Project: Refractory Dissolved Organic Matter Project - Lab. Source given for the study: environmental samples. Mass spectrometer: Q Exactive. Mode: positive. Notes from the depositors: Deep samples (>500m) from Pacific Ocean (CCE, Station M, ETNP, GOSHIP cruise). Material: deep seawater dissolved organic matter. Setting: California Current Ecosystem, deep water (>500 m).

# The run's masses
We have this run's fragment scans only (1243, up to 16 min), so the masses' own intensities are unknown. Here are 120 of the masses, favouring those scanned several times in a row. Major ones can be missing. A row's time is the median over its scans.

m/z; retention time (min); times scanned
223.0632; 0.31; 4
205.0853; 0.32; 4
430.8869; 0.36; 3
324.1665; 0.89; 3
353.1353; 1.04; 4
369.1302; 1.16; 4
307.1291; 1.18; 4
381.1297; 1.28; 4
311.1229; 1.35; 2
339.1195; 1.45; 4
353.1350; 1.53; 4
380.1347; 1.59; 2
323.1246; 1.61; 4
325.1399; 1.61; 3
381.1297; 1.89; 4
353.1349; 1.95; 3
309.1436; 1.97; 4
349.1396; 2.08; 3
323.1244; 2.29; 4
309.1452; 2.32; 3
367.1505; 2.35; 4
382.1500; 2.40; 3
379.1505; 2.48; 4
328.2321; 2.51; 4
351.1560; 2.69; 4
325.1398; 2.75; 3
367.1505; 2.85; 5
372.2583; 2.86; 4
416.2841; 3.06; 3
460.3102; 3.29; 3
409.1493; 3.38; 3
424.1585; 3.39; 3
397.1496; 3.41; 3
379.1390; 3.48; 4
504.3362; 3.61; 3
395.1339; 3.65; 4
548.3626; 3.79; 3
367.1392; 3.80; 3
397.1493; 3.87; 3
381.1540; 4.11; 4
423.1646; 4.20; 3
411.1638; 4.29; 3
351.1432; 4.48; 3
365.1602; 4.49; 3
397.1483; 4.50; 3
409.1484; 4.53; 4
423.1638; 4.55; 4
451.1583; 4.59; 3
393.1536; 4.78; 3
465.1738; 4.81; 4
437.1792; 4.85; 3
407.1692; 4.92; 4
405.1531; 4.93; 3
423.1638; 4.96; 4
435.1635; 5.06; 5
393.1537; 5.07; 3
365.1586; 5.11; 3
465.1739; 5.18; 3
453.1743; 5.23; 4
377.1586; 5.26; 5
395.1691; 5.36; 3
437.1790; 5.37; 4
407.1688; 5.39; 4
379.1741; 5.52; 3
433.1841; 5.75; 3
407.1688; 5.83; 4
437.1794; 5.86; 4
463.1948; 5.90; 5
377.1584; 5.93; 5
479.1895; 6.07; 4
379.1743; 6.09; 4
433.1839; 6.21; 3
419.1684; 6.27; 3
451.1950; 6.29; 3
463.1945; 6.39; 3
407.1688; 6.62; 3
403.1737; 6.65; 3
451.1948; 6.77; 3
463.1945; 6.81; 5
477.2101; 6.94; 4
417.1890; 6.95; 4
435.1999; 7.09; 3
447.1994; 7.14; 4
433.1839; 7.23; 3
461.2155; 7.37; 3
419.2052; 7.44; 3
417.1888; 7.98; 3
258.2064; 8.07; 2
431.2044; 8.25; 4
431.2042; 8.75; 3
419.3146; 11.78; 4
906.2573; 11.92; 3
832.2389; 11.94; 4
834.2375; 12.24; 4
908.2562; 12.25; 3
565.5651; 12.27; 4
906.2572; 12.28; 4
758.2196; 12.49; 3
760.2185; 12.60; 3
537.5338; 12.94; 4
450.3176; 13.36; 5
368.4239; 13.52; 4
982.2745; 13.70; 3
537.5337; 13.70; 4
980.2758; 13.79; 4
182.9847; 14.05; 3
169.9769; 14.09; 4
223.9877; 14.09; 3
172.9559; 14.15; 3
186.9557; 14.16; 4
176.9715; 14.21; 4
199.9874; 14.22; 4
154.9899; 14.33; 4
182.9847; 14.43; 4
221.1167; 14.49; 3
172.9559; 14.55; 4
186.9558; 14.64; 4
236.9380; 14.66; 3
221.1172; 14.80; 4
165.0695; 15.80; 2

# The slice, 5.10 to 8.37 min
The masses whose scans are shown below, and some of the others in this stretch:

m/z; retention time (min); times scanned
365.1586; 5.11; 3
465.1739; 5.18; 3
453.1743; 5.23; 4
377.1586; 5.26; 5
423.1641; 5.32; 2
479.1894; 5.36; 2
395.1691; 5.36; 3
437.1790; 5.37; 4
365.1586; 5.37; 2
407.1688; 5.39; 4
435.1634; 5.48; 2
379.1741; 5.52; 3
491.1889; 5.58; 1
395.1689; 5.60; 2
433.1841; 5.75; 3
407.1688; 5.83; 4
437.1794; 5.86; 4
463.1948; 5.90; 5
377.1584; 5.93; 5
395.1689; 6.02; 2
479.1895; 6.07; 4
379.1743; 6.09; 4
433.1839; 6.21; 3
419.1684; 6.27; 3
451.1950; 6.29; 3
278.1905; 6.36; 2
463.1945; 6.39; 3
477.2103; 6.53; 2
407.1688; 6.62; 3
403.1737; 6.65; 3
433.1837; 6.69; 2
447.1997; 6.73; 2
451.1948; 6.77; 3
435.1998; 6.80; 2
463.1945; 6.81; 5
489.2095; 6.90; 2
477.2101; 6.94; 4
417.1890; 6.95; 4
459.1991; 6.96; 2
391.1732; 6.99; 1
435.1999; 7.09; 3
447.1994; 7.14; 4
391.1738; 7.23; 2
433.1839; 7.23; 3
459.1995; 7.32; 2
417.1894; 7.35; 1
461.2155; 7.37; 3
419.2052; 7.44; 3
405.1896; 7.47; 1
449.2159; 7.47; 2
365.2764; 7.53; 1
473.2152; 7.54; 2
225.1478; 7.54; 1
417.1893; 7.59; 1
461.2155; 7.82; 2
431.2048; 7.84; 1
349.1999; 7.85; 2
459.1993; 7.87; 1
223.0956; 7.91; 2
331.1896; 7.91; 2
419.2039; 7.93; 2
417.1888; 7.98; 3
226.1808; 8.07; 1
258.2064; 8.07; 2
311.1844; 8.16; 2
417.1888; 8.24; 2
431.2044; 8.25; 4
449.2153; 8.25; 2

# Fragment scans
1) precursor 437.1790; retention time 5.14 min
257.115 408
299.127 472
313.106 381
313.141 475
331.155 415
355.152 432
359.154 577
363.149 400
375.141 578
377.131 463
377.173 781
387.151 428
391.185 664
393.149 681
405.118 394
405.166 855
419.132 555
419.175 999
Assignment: Ion formula probably C22H29O9+. This scan alone may not settle the call.

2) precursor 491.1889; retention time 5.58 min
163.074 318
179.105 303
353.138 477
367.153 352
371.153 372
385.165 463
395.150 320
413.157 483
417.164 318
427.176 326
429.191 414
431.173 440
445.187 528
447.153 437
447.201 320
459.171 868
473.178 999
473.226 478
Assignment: Neutral losses: H2O to 473.178.

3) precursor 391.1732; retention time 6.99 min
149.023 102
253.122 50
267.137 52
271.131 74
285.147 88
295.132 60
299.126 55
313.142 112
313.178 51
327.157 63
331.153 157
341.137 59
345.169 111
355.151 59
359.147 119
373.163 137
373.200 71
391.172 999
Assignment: Likely formula C21H26O7 ([M+H]+, ion C21H27O7+).
Peaks:
- 149.023 C8H5O3+
- 253.122 C17H17O2+
- 267.137 C18H19O2+
- 271.131 C17H19O3+
- 285.147 C18H21O3+
- 295.132 C19H19O3+
- 299.126 C18H19O4+
- 313.142 C19H21O4+
- 313.178 C20H25O3+
- 327.157 C20H23O4+
- 331.153 C19H23O5+
- 341.137 C20H21O5+
- 345.169 C20H25O5+
- 359.147 C20H23O6+
- 373.163 C21H25O6+
- 391.172 C21H27O7+ precursor

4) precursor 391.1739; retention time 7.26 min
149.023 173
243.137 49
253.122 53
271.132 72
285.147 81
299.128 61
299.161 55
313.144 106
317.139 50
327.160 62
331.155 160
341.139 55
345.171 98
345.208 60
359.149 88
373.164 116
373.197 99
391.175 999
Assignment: Ion formula C21H27O7+; adduct and structure open. This scan alone may not settle the call.

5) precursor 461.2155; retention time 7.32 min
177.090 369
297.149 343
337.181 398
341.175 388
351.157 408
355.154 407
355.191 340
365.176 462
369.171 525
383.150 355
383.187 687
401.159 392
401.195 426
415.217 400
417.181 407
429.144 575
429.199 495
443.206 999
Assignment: Ion formula probably C25H33O8+.

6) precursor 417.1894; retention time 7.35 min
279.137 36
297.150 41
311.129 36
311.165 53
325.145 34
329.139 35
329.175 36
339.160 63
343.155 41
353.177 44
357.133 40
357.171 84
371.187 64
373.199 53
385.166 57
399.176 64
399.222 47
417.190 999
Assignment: Ion formula probably C23H29O7+. This scan alone may not settle the call.

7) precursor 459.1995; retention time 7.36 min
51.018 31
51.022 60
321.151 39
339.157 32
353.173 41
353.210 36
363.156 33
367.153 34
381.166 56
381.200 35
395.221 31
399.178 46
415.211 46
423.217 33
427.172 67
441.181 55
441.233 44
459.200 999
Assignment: Ion formula probably C25H31O8+. This scan alone may not settle the call.
Peaks:
- 51.022 C4H3+
- 339.157 C21H23O4+
- 353.173 C22H25O4+
- 353.210 C23H29O3+
- 363.156 C23H23O4+
- 367.153 C22H23O5+
- 399.178 C23H27O6+
- 459.200 C25H31O8+ precursor

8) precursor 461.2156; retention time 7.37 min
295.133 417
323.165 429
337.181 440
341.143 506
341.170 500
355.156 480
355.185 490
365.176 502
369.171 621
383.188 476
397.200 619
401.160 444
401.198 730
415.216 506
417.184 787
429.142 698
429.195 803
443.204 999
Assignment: Ion formula C25H33O8+; adduct and structure open. This scan alone may not settle the call.

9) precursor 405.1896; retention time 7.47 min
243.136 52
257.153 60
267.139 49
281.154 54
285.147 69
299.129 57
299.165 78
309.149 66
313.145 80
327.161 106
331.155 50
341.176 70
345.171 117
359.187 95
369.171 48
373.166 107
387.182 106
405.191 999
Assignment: Ion formula probably C22H29O7+. This scan alone may not settle the call.

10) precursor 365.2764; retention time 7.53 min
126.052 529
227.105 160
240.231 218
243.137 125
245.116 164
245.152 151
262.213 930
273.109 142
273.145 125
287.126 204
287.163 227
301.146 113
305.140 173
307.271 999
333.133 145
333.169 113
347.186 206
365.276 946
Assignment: [M+Na]+ of C19H38N2O3; a weak lead is Lauramidopropyl betaine, CCCCCCCCCCCC(=O)NCCC[N+](C)(C)CC(=O)[O-] or something close to it.

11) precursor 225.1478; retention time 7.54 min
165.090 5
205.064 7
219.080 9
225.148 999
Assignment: Ion formula probably C13H21O3+. This ion alone may not settle the call.

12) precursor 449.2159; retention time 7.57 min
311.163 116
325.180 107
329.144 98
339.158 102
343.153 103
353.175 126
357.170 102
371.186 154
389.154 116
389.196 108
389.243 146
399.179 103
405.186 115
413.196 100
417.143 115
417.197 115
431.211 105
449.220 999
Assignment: Ion formula C24H33O8+; adduct and structure open.

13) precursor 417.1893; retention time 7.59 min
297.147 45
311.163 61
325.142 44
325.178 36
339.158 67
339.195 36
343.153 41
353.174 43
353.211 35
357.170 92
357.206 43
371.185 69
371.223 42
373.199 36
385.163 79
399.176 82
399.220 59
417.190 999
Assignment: Ion formula probably C23H29O7+. This scan alone may not settle the call.
Peaks:
- 297.147 C19H21O3+
- 311.163 C20H23O3+
- 325.142 C20H21O4+
- 325.178 C21H25O3+
- 339.158 C21H23O4+
- 343.153 C20H23O5+
- 371.185 C22H27O5+
- 373.199 C22H29O5+
- 385.163 C22H25O6+
- 417.190 C23H29O7+ precursor

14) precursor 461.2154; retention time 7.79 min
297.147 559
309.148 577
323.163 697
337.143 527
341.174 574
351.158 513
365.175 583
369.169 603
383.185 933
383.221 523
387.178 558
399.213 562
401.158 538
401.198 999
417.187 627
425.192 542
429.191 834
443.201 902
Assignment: Ion formula probably C25H33O8+.
Peaks:
- 297.147 C19H21O3+
- 309.148 C20H21O3+
- 323.163 C21H23O3+
- 341.174 C21H25O4+
- 351.158 C22H23O4+
- 369.169 C22H25O5+
- 383.185 C23H27O5+
- 387.178 C22H27O6+
- 401.158 C22H25O7+

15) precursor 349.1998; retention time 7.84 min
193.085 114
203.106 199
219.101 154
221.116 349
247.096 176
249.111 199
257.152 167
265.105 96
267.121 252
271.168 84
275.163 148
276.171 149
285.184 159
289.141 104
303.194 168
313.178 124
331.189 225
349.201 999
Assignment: Likely formula C20H28O5 ([M+H]+, ion C20H29O5+).
Peaks:
- 193.085 C11H13O3+
- 203.106 C13H15O2+
- 219.101 C13H15O3+
- 221.116 C13H17O3+
- 247.096 C14H15O4+
- 249.111 C14H17O4+
- 257.152 C17H21O2+
- 265.105 C14H17O5+
- 267.121 C14H19O5+
- 271.168 C18H23O2+
- 275.163 C17H23O3+
- 276.171 C17H24O3+•
- 285.184 C19H25O2+
- 289.141 C17H21O4+
- 303.194 C19H27O3+
- 313.178 C20H25O3+
- 331.189 C20H27O4+
- 349.201 C20H29O5+ precursor

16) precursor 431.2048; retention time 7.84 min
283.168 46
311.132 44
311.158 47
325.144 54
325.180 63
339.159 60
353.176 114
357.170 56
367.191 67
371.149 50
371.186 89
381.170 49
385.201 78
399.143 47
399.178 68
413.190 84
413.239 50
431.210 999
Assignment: Neutral losses: CH4O to 399.178.

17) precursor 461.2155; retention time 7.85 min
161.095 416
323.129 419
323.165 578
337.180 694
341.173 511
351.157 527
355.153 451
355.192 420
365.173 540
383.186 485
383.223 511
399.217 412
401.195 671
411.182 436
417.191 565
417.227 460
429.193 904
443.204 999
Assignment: Ion formula C25H33O8+; adduct and structure open.

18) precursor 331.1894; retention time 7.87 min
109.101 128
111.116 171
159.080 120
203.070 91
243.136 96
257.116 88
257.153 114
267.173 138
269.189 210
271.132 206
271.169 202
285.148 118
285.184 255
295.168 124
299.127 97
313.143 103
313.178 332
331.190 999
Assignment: Appears at about the same time as scan 15, and together they fit one molecule, C20H28O5, as [M+H]+ there and [M+H-H2O]+ here. The ion is then C20H27O4+.
Peaks:
- 109.101 C8H13+
- 111.116 C8H15+
- 159.080 C11H11O+
- 203.070 C12H11O3+
- 243.136 C16H19O2+
- 257.116 C16H17O3+
- 257.153 C17H21O2+
- 267.173 C19H23O+
- 269.189 C19H25O+
- 271.132 C17H19O3+
- 271.169 C18H23O2+
- 285.148 C18H21O3+
- 285.184 C19H25O2+
- 295.168 C20H23O2+
- 313.178 C20H25O3+
- 331.190 C20H27O4+ precursor

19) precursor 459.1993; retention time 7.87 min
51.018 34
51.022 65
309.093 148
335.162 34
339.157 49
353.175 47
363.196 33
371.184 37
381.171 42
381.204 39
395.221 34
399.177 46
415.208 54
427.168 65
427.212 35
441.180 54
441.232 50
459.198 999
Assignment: Neutral losses: CO2 to 415.208, C2H4O2 to 399.177.

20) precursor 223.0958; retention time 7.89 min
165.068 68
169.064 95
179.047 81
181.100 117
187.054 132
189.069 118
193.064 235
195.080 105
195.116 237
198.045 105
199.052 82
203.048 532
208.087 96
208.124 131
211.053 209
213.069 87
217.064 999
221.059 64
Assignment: Ion formula C12H15O4+; adduct and structure open. This scan alone may not settle the call.

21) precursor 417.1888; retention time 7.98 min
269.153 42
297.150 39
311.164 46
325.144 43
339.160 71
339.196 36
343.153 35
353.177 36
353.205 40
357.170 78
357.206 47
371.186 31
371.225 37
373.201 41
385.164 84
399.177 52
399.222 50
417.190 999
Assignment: Neutral losses: H2O to 399.177.

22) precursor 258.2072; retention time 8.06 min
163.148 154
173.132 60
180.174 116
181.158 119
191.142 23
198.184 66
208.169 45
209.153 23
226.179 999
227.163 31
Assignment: Not annotated.

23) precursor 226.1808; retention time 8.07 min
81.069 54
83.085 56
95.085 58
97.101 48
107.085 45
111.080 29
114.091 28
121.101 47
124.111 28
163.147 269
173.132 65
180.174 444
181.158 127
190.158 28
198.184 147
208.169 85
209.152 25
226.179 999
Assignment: Neutral losses: H2O to 208.169, CO to 198.184, CH3NO to 181.158, CH2O2 to 180.174. Small ions: 163.147 C12H19+, 124.111 C8H14N+, 121.101 C9H13+, 114.091 C6H12NO+, 111.080 C7H11O+, 107.085 C8H11+, 97.101 C7H13+, 95.085 C7H11+, 83.085 C6H11+, 81.069 C6H9+.

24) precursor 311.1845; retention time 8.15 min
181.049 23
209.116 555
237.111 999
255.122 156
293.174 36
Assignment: Likely formula C17H26O5 ([M+H]+, ion C17H27O5+).
Peaks:
- 209.116 C12H17O3+
- 237.111 C13H17O4+
- 255.122 C13H19O5+

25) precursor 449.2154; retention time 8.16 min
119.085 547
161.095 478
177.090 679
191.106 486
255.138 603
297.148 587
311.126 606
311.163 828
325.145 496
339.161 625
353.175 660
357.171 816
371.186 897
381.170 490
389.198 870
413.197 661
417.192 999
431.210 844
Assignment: Ion formula probably C24H33O8+.

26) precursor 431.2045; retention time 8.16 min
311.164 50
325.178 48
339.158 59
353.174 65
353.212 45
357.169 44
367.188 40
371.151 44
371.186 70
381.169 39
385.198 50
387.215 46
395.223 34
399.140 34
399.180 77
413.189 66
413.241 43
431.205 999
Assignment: Ion formula C24H31O7+; adduct and structure open. This scan alone may not settle the call.

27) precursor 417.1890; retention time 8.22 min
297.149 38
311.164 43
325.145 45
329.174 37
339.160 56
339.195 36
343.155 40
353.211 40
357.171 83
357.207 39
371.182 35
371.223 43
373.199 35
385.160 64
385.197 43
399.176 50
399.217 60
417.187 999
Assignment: Neutral losses: CO2 to 373.199, CH2O2 to 371.182.

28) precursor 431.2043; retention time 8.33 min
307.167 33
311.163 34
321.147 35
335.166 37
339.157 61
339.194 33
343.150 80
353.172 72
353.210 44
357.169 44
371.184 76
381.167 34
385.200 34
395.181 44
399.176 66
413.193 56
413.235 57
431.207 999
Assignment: Ion formula C24H31O7+; adduct and structure open. This scan alone may not settle the call.
Peaks:
- 307.167 C21H23O2+
- 311.163 C20H23O3+
- 321.147 C21H21O3+
- 339.157 C21H23O4+
- 339.194 C22H27O3+
- 353.172 C22H25O4+
- 353.210 C23H29O3+
- 357.169 C21H25O5+
- 371.184 C22H27O5+
- 381.167 C23H25O5+
- 385.200 C23H29O5+
- 431.207 C24H31O7+ precursor

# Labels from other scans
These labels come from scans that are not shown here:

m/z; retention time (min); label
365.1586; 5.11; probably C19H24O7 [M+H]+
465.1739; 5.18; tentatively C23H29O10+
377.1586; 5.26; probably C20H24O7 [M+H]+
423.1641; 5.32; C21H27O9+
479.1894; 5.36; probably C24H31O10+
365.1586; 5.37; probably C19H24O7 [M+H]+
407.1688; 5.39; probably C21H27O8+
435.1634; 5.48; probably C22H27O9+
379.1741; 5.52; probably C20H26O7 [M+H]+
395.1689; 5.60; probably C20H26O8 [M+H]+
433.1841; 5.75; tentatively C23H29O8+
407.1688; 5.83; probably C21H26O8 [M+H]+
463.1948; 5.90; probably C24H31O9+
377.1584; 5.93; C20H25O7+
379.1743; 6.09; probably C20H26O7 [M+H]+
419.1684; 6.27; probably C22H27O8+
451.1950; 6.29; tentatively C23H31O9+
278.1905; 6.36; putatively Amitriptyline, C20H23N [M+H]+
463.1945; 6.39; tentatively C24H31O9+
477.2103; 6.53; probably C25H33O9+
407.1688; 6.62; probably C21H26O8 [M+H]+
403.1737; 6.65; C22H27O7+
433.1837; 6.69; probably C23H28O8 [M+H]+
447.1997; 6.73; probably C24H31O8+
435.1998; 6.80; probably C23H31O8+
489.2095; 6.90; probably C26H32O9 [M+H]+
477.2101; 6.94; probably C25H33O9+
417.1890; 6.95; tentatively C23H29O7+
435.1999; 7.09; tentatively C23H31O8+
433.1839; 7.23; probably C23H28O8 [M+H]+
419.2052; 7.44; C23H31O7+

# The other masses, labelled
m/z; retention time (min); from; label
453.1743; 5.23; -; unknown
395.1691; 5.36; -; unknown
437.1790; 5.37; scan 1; tentatively C22H29O9+
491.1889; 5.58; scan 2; unknown
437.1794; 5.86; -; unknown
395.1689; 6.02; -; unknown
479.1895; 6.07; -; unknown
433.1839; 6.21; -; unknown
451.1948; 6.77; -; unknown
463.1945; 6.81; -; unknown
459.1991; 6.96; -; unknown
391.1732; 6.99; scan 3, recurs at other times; probably C21H26O7 [M+H]+ (perhaps background, or a peak's tail)
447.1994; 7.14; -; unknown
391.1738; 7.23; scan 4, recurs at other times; probably C21H27O7+ (perhaps background, or a peak's tail)
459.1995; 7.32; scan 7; tentatively C25H31O8+
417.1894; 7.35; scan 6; tentatively C23H29O7+
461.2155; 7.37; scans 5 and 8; tentatively C25H33O8+
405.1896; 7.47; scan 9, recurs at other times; tentatively C22H29O7+ (perhaps background, or a peak's tail)
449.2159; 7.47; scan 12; probably C24H33O8+
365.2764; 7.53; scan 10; tentatively Lauramidopropyl betaine or an isomer, C19H38N2O3 [M+Na]+, usually a lab contaminant
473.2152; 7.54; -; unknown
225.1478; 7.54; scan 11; tentatively C13H21O3+
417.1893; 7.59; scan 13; tentatively C23H29O7+
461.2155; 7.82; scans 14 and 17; tentatively C25H33O8+
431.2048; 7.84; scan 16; unknown
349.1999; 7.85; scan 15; probably C20H28O5 [M+H]+
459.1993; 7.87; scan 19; unknown
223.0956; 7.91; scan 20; probably C12H15O4+
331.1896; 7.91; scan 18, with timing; probably [M+H-H2O]+ of the molecule that gives 349.1999 (C20H28O5)
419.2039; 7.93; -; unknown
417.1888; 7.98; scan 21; unknown
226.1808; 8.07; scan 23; unknown
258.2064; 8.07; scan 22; unknown
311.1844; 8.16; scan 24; probably C17H26O5 [M+H]+
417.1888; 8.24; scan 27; unknown
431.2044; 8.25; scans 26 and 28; probably C24H31O7+
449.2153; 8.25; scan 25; tentatively C24H33O8+

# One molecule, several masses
- At 7.85 min, 2 masses probably come from one molecule, C20H28O5: 349.1999 [M+H]+ and 331.1896 [M+H-H2O]+.